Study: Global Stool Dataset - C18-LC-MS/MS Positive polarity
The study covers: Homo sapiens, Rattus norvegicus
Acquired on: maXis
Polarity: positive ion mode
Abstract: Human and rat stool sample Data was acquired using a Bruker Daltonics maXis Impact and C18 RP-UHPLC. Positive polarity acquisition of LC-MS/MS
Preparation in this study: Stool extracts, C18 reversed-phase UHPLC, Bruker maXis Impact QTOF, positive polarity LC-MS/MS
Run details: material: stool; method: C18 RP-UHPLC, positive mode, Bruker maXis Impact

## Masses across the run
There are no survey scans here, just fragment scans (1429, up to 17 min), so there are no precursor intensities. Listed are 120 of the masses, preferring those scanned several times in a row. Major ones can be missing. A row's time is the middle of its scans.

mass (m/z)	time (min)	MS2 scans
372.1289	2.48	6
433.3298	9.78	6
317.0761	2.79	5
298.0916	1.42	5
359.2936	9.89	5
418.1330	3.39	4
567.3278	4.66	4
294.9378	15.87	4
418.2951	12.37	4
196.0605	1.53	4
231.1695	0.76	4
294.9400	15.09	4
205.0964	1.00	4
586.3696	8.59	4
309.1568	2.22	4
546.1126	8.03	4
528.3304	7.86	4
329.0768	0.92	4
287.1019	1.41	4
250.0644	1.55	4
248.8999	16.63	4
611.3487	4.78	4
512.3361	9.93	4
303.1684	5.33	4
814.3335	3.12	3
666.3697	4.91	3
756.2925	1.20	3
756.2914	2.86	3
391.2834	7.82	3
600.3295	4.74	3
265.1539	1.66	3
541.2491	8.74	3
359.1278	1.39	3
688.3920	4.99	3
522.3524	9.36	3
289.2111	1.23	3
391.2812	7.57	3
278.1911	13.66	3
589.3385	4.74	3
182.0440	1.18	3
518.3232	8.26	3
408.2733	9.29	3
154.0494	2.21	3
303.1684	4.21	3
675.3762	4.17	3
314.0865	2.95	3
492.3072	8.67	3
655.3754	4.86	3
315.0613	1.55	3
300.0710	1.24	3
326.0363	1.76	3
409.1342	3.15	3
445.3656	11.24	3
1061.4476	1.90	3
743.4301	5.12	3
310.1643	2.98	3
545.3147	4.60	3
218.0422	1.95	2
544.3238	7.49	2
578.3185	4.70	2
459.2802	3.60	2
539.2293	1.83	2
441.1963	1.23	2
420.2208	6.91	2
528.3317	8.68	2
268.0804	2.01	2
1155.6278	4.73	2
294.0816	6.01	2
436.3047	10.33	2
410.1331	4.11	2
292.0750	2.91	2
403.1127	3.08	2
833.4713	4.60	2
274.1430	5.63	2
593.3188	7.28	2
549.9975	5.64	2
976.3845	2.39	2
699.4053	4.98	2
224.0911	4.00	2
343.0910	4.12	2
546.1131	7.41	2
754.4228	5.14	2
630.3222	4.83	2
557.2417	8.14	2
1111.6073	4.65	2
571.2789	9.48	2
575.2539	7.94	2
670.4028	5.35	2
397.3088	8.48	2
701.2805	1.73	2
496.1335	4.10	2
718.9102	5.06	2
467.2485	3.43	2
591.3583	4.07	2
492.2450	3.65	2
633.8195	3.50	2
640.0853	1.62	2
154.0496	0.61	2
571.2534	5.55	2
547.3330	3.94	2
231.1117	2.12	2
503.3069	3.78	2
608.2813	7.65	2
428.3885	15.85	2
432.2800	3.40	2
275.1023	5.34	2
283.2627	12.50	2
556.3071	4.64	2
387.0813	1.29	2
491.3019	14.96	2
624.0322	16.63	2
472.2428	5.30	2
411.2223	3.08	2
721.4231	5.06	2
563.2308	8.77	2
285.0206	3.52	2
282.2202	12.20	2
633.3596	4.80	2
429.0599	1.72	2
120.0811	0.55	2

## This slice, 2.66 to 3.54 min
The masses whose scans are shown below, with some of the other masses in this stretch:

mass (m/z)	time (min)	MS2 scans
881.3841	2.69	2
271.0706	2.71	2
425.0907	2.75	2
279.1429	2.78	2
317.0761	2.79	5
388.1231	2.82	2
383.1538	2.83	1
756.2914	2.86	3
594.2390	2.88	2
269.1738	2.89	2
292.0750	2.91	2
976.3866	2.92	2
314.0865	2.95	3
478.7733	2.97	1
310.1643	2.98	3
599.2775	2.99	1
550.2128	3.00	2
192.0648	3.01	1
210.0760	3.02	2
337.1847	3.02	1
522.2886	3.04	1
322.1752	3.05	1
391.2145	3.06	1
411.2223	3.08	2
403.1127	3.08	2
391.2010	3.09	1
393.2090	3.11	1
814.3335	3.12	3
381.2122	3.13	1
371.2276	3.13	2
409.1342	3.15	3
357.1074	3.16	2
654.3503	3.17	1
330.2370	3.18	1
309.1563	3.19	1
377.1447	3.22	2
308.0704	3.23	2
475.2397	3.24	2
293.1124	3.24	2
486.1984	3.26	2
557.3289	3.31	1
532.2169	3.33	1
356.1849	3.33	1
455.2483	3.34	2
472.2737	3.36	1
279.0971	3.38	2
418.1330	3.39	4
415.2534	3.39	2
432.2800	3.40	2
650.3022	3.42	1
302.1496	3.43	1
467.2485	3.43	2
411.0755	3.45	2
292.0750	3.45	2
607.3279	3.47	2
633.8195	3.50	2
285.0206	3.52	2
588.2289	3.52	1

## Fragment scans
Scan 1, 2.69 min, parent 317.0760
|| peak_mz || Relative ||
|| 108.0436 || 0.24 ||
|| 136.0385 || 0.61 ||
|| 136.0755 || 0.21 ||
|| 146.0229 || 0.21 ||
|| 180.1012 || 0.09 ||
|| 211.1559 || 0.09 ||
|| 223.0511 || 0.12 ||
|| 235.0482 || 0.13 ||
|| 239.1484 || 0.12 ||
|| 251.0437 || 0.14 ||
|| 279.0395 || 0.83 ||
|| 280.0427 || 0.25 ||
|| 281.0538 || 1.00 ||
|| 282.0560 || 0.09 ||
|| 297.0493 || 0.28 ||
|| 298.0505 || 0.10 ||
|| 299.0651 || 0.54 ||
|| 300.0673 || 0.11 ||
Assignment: Neutral losses: H2O to 299.0651, 2 H2O to 281.0538. Formula candidates: C15H13N2O6+, score 0.77; C16H14FN2O2S+, score 0.22. If right, neutral C15H12N2O6, [M+H]+. If C15H13N2O6+: assigned product ions: 299.0651 C15H11N2O5+, 281.0538 C15H9N2O4+, 223.0511 C13H7N2O2+, 136.0385 C7H6NO2+, 108.0436 C6H6NO+. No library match.

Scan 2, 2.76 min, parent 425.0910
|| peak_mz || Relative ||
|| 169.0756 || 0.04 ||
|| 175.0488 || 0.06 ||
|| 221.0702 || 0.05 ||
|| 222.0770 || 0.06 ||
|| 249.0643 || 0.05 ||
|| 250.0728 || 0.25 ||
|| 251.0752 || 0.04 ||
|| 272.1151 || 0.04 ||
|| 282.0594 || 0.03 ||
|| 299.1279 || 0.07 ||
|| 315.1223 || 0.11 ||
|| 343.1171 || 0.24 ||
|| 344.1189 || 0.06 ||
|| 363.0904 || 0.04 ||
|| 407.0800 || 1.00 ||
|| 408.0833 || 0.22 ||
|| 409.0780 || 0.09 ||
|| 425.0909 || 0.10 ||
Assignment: C20H17N4O5S+; most likely C20H16N4O5S as [M+H]+. No structure assigned. Estimated probability 0.93.
Fragment ions: 175.0488 = C9H7N2O2+ | 299.1279 = C19H15N4+ | 315.1223 = C19H15N4O+ | 343.1171 = C20H15N4O2+ loss of H2O3S | 407.0800 = C20H15N4O4S+ loss of H2O | 425.0909 = C20H17N4O5S+ precursor

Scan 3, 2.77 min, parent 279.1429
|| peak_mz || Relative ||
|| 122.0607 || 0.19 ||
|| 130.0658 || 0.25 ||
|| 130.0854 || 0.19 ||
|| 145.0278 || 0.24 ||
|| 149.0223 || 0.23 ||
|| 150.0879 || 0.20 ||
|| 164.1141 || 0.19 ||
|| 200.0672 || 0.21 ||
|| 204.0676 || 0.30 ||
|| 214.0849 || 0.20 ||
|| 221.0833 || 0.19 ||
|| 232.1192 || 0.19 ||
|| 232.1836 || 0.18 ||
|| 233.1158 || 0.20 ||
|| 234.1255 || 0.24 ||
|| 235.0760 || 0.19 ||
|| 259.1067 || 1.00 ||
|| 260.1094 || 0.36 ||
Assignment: Ion formula probably C12H23O7+. The call may need more than this one scan. Much of the strong signal is not assigned to this ion.

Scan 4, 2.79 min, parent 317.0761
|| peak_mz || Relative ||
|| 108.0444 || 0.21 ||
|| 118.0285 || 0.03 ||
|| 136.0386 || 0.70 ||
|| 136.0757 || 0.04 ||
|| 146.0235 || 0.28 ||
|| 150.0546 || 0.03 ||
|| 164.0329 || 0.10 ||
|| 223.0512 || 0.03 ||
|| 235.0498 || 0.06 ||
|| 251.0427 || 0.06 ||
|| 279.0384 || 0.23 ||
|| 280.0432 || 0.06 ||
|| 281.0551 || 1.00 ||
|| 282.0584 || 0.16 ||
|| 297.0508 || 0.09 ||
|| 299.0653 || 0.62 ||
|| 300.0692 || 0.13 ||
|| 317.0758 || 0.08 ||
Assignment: Neutral losses: H2O to 299.0653, 2 H2O to 281.0551. Formula candidates: C16H14FN2O2S+, score 0.11. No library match.

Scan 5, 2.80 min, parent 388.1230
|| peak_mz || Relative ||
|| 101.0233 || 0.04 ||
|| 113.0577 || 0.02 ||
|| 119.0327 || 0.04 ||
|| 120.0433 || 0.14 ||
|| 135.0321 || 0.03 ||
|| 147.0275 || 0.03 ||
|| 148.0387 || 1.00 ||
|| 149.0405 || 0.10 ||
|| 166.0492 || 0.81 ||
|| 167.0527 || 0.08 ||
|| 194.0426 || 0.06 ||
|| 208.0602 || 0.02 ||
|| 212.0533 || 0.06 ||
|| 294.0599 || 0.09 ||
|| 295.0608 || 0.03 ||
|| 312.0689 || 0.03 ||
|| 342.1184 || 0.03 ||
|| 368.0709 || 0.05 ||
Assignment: Formula candidates: C20H22NO5S+, score 0.15; C13H26NO10S+, score 0.11. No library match.

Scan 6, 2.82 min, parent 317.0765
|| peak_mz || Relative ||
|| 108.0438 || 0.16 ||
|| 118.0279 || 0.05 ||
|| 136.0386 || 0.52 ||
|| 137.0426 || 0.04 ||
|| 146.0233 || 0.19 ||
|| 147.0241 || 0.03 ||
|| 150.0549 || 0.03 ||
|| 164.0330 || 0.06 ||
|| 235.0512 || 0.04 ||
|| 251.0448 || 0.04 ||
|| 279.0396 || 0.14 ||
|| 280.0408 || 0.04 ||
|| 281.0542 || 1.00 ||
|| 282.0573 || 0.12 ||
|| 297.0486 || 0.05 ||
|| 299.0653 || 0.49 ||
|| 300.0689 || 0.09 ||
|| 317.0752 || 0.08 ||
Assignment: Neutral losses: H2O to 299.0653, 2 H2O to 281.0542. Formula candidates: C15H13N2O6+, score 0.86. If right, neutral C15H12N2O6, [M+H]+. If C15H13N2O6+: fragment formulas: 299.0653 C15H11N2O5+, 281.0542 C15H9N2O4+, 164.0330 C8H6NO3+, 136.0386 C7H6NO2+, 118.0279 C7H4NO+, 108.0438 C6H6NO+. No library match.

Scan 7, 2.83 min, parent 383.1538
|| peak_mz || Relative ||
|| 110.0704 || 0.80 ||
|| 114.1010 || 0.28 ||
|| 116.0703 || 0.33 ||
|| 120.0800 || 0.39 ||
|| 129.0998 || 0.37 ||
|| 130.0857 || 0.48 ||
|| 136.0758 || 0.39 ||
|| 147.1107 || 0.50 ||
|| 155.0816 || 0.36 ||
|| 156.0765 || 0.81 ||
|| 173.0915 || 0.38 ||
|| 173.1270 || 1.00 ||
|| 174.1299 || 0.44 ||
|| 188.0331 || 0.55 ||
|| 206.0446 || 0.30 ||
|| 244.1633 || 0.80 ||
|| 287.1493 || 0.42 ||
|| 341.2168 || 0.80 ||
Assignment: Fragments with one fitting formula: 147.1107 C6H15N2O2+, 116.0703 C5H10NO2+. No confident formula. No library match.

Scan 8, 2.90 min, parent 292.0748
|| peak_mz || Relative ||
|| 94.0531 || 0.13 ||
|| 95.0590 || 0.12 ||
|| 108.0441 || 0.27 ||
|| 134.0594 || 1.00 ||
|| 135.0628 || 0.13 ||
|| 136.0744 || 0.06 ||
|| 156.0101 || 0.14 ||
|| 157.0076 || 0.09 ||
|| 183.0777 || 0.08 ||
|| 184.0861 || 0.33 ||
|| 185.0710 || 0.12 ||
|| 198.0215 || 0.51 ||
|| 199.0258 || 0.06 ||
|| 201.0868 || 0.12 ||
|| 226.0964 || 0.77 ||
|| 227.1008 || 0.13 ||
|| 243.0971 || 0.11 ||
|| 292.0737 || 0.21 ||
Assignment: Likely CC(=O)Nc1ccc(S(=O)(=O)Nc2ccccn2)cc1 (C13H13N3O3S, [M+H]+). Estimated probability 0.80. Class: Benzene and substituted derivatives.
Candidates for C13H13N3O3S [M+H]+, with the chance of each: 0.80 CC(=O)Nc1ccc(S(=O)(=O)Nc2ccccn2)cc1 | 0.20 something else
Fragment ions: 95.0590 = C5H7N2+ (*Nc1ccccn1) | 108.0441 = C6H6NO+ | 134.0594 = C8H8NO+ (*c1ccc(NC(C)=O)cc1) | 136.0744 = C8H10NO+ (*c1ccc(NC(C)=O)cc1) | 156.0101 = C6H6NO2S+ | 184.0861 = C11H10N3+ | 185.0710 = C11H9N2O+ | 198.0215 = C8H8NO3S+ (*S(=O)(=O)c1ccc(NC(C)=O)cc1) | 226.0964 = C13H12N3O+ loss of H2O2S | 292.0737 = C13H14N3O3S+ precursor

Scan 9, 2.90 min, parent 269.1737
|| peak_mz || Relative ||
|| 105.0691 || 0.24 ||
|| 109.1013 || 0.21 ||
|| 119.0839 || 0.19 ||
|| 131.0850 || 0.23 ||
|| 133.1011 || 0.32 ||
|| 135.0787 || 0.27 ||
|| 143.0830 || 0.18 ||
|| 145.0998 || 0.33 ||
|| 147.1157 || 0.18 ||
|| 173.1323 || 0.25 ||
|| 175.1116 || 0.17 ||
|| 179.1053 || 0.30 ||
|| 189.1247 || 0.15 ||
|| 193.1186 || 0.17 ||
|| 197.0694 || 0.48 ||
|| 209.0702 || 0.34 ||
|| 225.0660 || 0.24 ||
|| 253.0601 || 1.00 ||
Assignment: C15H25O4+; most likely C15H24O4 as [M+H]+. No structure assigned. A better scan would help confirm this. Estimated probability 0.77.
Fragment ions: 105.0691 = C8H9+ | 109.1013 = C8H13+ | 119.0839 = C9H11+ | 131.0850 = C10H11+ | 133.1011 = C10H13+ | 135.0787 = C9H11O+ | 143.0830 = C11H11+ | 145.0998 = C11H13+ | 147.1157 = C11H15+ | 173.1323 = C13H17+ | 175.1116 = C12H15O+ | 179.1053 = C11H15O2+ loss of C4H10O2 | 189.1247 = C13H17O+

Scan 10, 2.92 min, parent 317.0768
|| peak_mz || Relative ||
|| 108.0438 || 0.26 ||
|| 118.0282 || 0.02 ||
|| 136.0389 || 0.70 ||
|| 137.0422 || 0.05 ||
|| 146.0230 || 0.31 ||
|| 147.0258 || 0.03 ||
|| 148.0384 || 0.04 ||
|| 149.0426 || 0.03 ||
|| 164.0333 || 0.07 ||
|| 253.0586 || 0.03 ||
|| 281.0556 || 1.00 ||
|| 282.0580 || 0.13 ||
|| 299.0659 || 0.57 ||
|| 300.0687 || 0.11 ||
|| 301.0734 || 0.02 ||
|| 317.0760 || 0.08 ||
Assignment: C15H13N2O6+; most likely C15H12N2O6 as [M+H]+. No structure assigned. Estimated probability 0.99.
Fragment ions: 108.0438 = C6H6NO+ | 136.0389 = C7H6NO2+ | 148.0384 = C8H6NO2+ | 164.0333 = C8H6NO3+ | 281.0556 = C15H9N2O4+ loss of 2 H2O | 299.0659 = C15H11N2O5+ loss of H2O | 317.0760 = C15H13N2O6+ precursor

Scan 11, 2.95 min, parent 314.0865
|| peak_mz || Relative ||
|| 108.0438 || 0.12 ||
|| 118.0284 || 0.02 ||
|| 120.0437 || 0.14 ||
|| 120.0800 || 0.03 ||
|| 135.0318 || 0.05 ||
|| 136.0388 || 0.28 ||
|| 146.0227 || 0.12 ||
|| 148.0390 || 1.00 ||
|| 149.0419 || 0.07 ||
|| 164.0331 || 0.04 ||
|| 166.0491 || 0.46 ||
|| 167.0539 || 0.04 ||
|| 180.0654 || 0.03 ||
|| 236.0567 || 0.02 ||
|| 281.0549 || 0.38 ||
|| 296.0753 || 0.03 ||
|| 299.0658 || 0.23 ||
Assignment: C13H16NO8+; most likely C13H15NO8 as [M+H]+. No structure assigned. Estimated probability 0.98.
Candidates for C13H15NO8 [M+H]+, with the chance of each: 0.18 CC(O)(CC(Nc1cc(C(=O)O)ccc1O)C(=O)O)C(=O)O | 0.03 O=CC(O)C(O)C(O)C(=O)CNc1c(O)cccc1C(=O)O (in silico) | 0.79 something else
Fragment ions: 108.0438 = C6H6NO+ | 120.0437 = C7H6NO+ | 136.0388 = C7H6NO2+ | 148.0390 = C8H6NO2+ | 164.0331 = C8H6NO3+ | 166.0491 = C8H8NO3+

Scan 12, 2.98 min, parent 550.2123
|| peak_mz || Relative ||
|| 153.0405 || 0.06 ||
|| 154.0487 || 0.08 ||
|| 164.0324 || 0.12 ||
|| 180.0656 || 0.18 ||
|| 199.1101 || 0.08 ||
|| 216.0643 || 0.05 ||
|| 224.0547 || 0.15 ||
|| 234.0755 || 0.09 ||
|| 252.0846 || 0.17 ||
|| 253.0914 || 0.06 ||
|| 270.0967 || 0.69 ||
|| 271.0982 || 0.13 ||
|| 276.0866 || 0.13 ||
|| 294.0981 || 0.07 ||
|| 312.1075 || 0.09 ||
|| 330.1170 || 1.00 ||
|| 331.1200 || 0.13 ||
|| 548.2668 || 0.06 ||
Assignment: Formula candidates: C23H36NO14+, score 0.43. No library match.

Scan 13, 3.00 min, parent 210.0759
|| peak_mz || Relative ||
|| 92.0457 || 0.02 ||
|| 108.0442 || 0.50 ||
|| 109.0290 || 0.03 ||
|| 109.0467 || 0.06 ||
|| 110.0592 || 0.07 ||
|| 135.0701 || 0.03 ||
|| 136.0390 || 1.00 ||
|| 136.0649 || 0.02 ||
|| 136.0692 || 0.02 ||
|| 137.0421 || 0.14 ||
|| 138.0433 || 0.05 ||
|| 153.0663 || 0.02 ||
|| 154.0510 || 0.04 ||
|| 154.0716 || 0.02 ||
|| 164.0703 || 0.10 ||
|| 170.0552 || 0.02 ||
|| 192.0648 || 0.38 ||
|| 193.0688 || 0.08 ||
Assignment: Likely 2-hydroxy-5-(propanoylamino)benzoic acid, CCC(=O)Nc1ccc(O)c(C(=O)O)c1 (C10H11NO4, [M+H]+). Estimated probability 0.78. Class: Benzene and substituted derivatives.
Candidates for C10H11NO4 [M+H]+, with the chance of each: 0.78 2-hydroxy-5-(propanoylamino)benzoic acid, CCC(=O)Nc1ccc(O)c(C(=O)O)c1 | 0.22 something else
Fragment ions: 108.0442 = C6H6NO+ | 110.0592 = C6H8NO+ | 136.0390 = C7H6NO2+ loss of C3H6O2 | 164.0703 = C9H10NO2+ loss of CH2O2 | 192.0648 = C10H10NO3+ loss of H2O

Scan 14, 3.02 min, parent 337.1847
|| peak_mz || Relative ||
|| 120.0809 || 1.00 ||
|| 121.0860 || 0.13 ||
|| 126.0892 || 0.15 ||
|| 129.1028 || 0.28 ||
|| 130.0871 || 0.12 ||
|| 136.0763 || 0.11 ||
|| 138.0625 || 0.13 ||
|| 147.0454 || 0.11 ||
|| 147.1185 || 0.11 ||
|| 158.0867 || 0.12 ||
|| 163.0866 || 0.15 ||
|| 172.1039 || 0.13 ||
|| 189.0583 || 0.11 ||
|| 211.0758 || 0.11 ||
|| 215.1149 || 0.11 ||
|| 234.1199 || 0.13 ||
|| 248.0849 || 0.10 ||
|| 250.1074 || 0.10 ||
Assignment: Fragments with one fitting formula: 130.0871 C6H12NO2+. No confident formula. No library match.

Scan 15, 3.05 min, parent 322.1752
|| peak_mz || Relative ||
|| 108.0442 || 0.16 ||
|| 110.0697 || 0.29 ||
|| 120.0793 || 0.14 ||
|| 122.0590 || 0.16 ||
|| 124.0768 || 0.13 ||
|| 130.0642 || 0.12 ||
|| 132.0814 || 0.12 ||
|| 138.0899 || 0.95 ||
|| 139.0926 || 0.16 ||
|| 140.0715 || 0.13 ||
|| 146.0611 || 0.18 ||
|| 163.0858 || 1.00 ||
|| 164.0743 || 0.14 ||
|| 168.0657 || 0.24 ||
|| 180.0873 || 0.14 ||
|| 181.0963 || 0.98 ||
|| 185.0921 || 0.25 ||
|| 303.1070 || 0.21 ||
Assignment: Ion formula probably C16H24N3O4+. Estimated probability 0.54.
Fragment ions: 108.0442 = C6H6NO+ | 110.0697 = C5H8N3+ | 120.0793 = C8H10N+ | 122.0590 = C7H8NO+ | 130.0642 = C9H8N+ | 132.0814 = C9H10N+ | 138.0899 = C8H12NO+ | 140.0715 = C7H10NO2+ | 163.0858 = C9H11N2O+ | 168.0657 = C8H10NO3+ | 181.0963 = C9H13N2O2+ | 185.0921 = C8H13N2O3+

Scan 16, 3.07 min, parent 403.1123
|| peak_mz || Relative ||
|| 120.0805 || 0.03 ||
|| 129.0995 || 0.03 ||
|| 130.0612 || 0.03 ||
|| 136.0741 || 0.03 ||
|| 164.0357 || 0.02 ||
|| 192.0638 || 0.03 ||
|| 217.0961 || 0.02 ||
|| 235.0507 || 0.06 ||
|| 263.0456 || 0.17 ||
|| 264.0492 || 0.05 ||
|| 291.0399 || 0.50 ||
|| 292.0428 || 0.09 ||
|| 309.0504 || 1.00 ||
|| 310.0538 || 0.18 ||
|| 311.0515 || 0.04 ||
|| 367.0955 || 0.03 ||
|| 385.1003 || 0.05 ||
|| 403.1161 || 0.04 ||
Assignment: No confident formula. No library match.

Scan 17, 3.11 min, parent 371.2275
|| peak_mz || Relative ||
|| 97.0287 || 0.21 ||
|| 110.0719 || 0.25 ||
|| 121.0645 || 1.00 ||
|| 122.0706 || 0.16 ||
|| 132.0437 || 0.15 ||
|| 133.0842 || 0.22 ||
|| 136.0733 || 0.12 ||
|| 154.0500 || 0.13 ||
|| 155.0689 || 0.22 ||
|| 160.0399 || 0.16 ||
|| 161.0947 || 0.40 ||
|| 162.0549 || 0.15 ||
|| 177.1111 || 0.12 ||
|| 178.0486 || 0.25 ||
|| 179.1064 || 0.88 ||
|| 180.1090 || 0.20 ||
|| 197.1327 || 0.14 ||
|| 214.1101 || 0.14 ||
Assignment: Formula candidates: C17H31N4O5+, score 0.08. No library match.

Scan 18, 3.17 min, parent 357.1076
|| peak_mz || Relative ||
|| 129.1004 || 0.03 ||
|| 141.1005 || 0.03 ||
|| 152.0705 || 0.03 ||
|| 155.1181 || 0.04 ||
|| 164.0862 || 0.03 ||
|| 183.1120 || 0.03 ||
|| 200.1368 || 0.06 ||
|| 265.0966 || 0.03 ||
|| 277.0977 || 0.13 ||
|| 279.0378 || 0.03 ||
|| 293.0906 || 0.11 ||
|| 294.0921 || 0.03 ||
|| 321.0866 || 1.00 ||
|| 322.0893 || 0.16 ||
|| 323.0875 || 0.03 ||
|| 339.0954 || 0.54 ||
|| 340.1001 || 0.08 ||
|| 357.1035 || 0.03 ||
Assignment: C18H17N2O6+; most likely C18H16N2O6 as [M+H]+. No structure assigned. Estimated probability 0.96.
Candidates for C18H16N2O6 [M+H]+, with the chance of each: 0.06 minocromil, CCCc1c2nc(C(=O)O)cc(NC)c2cc2c(=O)cc(C(=O)O)oc12 | 0.03 CC1(C)C=Cc2cc(-c3c(C(=O)O)c(N)[nH]c(=O)c3C(=O)O)ccc2O1 | 0.03 CCCCc1cc2c(=O)cc(C(=O)O)[nH]c2c2c(=O)cc(C(=O)O)[nH]c12 | 0.88 something else
Fragment ions: 277.0977 = C17H13N2O2+ loss of CH4O4 | 293.0906 = C17H13N2O3+ loss of CH2O2 + H2O | 321.0866 = C18H13N2O4+ loss of 2 H2O | 339.0954 = C18H15N2O5+ loss of H2O | 357.1035 = C18H17N2O6+ precursor

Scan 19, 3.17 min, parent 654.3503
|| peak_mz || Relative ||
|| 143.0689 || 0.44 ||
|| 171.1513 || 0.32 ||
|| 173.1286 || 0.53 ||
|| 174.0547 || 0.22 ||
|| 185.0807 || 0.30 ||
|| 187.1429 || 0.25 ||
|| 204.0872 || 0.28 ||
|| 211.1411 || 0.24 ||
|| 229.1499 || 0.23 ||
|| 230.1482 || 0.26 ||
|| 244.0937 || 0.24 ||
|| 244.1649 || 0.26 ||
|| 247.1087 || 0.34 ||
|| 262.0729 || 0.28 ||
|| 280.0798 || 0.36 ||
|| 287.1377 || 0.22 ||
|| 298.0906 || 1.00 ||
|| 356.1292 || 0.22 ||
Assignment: No confident formula. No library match.

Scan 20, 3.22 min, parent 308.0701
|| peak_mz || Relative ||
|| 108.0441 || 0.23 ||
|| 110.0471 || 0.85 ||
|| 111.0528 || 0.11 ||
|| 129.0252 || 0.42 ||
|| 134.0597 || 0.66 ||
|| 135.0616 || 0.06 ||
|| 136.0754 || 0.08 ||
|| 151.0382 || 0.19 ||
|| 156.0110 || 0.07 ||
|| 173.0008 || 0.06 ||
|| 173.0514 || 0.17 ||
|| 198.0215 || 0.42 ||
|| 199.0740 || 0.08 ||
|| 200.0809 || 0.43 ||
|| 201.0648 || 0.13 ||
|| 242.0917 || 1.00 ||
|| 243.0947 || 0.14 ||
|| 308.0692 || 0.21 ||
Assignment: Tentatively N-[4-[(3-hydroxy-2-pyridinyl)sulfamoyl]phenyl]acetamide, CC(=O)Nc1ccc(S(=O)(=O)Nc2ncccc2O)cc1 (C13H13N3O4S, [M+H]+). Estimated probability 0.61. Class: Benzene and substituted derivatives.
Candidates for C13H13N3O4S [M+H]+, with the chance of each: 0.61 N-[4-[(3-hydroxy-2-pyridinyl)sulfamoyl]phenyl]acetamide, CC(=O)Nc1ccc(S(=O)(=O)Nc2ncccc2O)cc1 | 0.08 N-[4-[(5-hydroxy-2-pyridinyl)sulfamoyl]phenyl]acetamide, CC(=O)Nc1ccc(S(=O)(=O)Nc2ccc(O)cn2)cc1 | 0.31 something else
Fragment ions: 108.0441 = C6H6NO+ | 134.0597 = C8H8NO+ | 136.0754 = C8H10NO+ | 151.0382 = C8H7O3+ | 156.0110 = C6H6NO2S+ | 173.0008 = C5H5N2O3S+ | 198.0215 = C8H8NO3S+ | 200.0809 = C11H10N3O+ | 201.0648 = C11H9N2O2+ | 242.0917 = C13H12N3O2+ loss of H2O2S | 308.0692 = C13H14N3O4S+ precursor

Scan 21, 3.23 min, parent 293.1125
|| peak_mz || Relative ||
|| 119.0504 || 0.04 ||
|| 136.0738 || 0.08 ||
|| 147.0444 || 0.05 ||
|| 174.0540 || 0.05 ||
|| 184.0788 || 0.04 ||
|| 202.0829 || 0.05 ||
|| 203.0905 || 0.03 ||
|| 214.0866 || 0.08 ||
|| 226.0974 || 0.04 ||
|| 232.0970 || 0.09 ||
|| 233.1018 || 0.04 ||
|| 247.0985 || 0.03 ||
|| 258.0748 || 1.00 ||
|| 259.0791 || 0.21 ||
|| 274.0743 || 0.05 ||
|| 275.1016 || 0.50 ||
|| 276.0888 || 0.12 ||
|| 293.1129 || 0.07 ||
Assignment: The ion is C14H17N2O5+. Estimated probability 1.00.
Fragment ions: 136.0738 = C8H10NO+ | 147.0444 = C9H7O2+ | 174.0540 = C10H8NO2+ | 214.0866 = C13H12NO2+ loss of CH5NO3 | 232.0970 = C13H14NO3+ loss of CH3NO2 | 258.0748 = C14H12NO4+ loss of H2O + NH3 | 275.1016 = C14H15N2O4+ loss of H2O | 293.1129 = C14H17N2O5+ precursor

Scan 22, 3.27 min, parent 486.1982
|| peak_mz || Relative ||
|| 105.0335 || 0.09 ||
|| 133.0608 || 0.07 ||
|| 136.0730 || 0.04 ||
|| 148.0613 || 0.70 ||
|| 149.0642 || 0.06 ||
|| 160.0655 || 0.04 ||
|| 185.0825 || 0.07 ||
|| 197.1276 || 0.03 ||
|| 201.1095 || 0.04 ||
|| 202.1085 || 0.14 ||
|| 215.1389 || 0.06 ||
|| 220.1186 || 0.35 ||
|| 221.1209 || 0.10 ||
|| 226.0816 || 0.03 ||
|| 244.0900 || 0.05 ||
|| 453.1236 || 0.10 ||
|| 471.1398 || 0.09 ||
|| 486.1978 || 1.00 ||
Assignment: C23H28N5O7+; most likely C23H27N5O7 as [M+H]+. No structure assigned. Estimated probability 0.84.
Candidates for C23H27N5O7 [M+H]+, with the chance of each: 0.15 CC(=CCNc1ncnc2nc[nH]c12)COC1OC(COC(=O)c2ccccc2)C(O)C(O)C1O (in silico) | 0.04 CC(=CCNc1ncnc2nc[nH]c12)COC1OC(CO)C(O)C(O)C1OC(=O)c1ccccc1 (in silico) | 0.81 something else
Fragment ions: 105.0335 = C7H5O+ | 133.0608 = C4H9N2O3+ | 197.1276 = C10H17N2O2+ | 215.1389 = C10H19N2O3+ | 226.0816 = C9H12N3O4+ | 486.1978 = C23H28N5O7+ precursor

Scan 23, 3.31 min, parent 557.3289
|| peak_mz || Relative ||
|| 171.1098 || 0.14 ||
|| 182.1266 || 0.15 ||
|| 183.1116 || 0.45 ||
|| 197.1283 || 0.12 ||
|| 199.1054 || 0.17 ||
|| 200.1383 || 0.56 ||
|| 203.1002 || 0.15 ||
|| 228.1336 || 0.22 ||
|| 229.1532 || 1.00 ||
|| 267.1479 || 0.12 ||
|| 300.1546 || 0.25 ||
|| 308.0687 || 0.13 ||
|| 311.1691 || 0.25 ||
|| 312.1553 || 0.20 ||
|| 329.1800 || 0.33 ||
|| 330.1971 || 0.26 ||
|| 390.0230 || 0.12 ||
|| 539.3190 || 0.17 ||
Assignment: Ion formula probably C25H45N6O8+. A better scan would help confirm this. Estimated probability 0.77.
Fragment ions: 183.1116 = C9H15N2O2+ | 197.1283 = C10H17N2O2+ | 199.1054 = C9H15N2O3+ | 200.1383 = C9H18N3O2+ | 228.1336 = C10H18N3O3+ | 229.1532 = C11H21N2O3+ | 267.1479 = C17H19N2O+ | 312.1553 = C14H22N3O5+ | 329.1800 = C14H25N4O5+ | 539.3190 = C25H43N6O7+ loss of H2O

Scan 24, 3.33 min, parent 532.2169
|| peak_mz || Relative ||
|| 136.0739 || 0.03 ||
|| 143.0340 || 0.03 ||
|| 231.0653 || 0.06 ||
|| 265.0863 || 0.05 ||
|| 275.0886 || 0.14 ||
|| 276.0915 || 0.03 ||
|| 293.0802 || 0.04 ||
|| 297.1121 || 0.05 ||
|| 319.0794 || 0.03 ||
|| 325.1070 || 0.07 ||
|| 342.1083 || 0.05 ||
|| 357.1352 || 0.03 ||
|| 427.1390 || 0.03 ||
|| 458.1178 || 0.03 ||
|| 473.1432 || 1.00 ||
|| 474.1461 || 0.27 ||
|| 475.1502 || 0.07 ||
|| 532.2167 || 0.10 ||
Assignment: Neutral losses: C3H9N to 473.1432. Formula candidates: C27H34NO10+, score 0.31. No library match.

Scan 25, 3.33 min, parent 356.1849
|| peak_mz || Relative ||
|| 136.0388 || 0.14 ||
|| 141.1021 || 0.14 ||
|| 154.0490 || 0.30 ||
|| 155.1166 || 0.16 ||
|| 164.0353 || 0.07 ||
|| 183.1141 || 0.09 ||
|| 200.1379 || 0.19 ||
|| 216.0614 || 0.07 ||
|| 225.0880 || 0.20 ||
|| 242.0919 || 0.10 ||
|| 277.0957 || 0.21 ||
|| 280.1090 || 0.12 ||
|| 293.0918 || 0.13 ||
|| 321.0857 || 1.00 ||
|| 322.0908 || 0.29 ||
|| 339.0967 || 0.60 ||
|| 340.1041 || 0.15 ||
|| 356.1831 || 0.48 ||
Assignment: Ion formula probably C21H26NO4+. A better scan would help confirm this. Much of the strong signal is not assigned to this ion.

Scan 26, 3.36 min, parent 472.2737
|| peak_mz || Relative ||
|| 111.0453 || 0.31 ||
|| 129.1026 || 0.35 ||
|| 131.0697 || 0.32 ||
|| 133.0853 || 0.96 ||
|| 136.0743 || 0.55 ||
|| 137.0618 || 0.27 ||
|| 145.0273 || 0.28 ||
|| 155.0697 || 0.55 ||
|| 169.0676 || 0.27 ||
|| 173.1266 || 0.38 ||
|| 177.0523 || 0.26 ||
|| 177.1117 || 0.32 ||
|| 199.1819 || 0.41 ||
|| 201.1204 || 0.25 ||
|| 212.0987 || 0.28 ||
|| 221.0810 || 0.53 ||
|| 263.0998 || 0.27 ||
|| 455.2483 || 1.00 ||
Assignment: Neutral losses: NH3 to 455.2483. No confident formula. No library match.

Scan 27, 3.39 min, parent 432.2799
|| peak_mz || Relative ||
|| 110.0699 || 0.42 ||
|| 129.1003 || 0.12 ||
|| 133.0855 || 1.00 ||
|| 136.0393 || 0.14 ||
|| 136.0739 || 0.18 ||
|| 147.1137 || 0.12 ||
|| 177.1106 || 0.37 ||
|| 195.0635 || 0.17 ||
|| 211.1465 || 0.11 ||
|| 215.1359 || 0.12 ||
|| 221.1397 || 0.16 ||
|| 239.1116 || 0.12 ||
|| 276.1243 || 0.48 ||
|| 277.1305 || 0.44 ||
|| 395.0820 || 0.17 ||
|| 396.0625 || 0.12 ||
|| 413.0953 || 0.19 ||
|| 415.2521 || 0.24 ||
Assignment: The ion is C18H42NO10+. A better scan would help confirm this. Much of the strong signal is not assigned to this ion.

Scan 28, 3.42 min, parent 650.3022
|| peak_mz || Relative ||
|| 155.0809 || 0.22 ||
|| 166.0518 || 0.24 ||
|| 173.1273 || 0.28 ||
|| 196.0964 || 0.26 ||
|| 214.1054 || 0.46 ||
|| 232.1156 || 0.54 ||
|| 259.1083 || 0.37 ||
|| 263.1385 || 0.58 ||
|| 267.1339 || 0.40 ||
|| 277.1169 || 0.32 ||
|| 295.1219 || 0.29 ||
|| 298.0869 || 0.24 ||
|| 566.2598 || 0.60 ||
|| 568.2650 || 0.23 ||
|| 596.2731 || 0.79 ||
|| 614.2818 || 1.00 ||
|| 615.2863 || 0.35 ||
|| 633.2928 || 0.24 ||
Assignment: Neutral losses: 2 H2O to 614.2818, 3 H2O to 596.2731. No confident formula. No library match.

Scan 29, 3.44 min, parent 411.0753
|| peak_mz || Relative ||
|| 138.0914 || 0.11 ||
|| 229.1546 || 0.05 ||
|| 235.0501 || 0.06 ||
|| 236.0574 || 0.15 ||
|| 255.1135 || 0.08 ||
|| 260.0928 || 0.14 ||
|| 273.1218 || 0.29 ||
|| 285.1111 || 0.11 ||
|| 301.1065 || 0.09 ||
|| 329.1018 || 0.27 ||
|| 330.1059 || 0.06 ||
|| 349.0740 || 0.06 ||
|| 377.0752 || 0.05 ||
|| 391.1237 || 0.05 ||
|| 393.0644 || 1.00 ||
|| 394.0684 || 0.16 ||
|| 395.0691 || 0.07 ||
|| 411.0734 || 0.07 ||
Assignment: Ion formula probably C19H15N4O5S+. Estimated probability 0.54.
Fragment ions: 285.1111 = C18H13N4+ | 301.1065 = C18H13N4O+ | 329.1018 = C19H13N4O2+ loss of H2O3S | 349.0740 = C18H13N4O2S+ loss of CH2O3 | 393.0644 = C19H13N4O4S+ loss of H2O | 411.0734 = C19H15N4O5S+ precursor

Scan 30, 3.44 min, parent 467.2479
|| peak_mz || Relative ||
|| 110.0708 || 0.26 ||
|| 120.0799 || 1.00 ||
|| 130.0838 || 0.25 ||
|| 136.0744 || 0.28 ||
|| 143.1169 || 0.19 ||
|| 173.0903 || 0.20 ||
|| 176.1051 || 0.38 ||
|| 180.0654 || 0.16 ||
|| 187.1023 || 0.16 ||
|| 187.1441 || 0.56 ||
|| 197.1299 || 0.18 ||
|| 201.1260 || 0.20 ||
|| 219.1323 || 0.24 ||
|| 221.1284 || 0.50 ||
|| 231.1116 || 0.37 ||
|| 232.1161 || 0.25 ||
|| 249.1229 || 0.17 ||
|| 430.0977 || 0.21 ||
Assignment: C22H35N4O7+; most likely C22H34N4O7 as [M+H]+. No structure assigned. Estimated probability 0.85. Class: Polypeptides. A better scan would help confirm this.
Fragment ions: 110.0708 = C5H8N3+ | 120.0799 = C8H10N+ | 136.0744 = C8H10NO+ | 143.1169 = C7H15N2O+ | 173.0903 = C7H13N2O3+ | 176.1051 = C11H14NO+ | 180.0654 = C9H10NO3+ | 187.1441 = C9H19N2O2+ | 197.1299 = C15H17+ | 201.1260 = C14H17O+ | 219.1323 = C9H19N2O4+ | 221.1284 = C12H17N2O2+ | 231.1116 = C13H15N2O2+ | 232.1161 = C10H18NO5+ | 249.1229 = C13H17N2O3+

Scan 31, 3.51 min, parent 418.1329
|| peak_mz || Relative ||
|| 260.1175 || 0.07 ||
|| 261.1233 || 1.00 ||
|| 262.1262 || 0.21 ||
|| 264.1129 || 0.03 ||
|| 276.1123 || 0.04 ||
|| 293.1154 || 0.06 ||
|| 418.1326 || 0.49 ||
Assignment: Formula candidates: C21H21N3NaO5+, score 0.11. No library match.

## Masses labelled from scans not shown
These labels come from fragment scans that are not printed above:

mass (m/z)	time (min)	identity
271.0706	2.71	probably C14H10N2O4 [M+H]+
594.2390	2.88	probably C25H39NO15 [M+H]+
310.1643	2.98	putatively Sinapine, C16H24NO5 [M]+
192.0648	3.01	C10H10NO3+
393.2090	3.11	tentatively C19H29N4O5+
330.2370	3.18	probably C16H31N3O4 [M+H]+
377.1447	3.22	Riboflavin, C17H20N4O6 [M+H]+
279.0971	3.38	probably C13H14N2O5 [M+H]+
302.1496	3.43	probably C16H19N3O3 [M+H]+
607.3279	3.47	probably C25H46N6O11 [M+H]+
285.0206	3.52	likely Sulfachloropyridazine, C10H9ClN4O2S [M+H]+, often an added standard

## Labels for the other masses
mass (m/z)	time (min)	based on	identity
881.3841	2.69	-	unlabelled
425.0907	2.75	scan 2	probably C20H16N4O5S [M+H]+
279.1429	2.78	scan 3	tentatively C12H23O7+ (the spectrum may be mixed)
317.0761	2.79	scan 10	probably C15H12N2O6 [M+H]+
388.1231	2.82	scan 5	unlabelled
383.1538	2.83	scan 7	unlabelled
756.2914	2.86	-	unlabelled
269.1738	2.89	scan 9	probably C15H24O4 [M+H]+
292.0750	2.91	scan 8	likely CC(=O)Nc1ccc(S(=O)(=O)Nc2ccccn2)cc1, C13H13N3O3S [M+H]+
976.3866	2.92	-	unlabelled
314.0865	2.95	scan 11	probably C13H15NO8 [M+H]+
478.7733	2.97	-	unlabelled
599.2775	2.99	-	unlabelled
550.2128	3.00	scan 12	unlabelled
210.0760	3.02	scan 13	likely 2-hydroxy-5-(propanoylamino)benzoic acid, C10H11NO4 [M+H]+
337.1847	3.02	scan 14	unlabelled
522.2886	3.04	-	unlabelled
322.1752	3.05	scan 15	tentatively C16H24N3O4+
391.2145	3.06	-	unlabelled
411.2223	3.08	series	likely an ethoxylated polymer, one of a series 44.026 Da apart in neutral mass
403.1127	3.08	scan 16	unlabelled
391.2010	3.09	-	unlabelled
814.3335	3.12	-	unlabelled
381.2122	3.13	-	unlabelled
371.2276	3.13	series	likely an ethoxylated polymer, one of a series 44.026 Da apart in neutral mass
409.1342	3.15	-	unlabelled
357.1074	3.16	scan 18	probably C18H16N2O6 [M+H]+
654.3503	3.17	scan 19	unlabelled
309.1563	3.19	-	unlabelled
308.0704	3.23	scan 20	tentatively N-[4-[(3-hydroxy-2-pyridinyl)sulfamoyl]phenyl]acetamide, C13H13N3O4S [M+H]+
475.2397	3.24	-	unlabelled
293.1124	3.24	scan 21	C14H17N2O5+
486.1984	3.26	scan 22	probably C23H27N5O7 [M+H]+
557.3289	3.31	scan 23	tentatively C25H45N6O8+
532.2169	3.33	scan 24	unlabelled
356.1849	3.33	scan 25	tentatively C21H26NO4+ (the spectrum may be mixed)
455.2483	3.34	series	likely an ethoxylated polymer, one of a series 44.026 Da apart in neutral mass
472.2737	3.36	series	likely an ethoxylated polymer, one of a series 44.026 Da apart in neutral mass
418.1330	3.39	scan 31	unlabelled
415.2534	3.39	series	likely an ethoxylated polymer, one of a series 44.026 Da apart in neutral mass
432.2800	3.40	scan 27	probably C18H42NO10+ (the spectrum may be mixed), in a PEG-type series, so probably a contaminant
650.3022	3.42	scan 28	unlabelled
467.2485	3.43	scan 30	probably C22H34N4O7 [M+H]+
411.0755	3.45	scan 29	tentatively C19H15N4O5S+
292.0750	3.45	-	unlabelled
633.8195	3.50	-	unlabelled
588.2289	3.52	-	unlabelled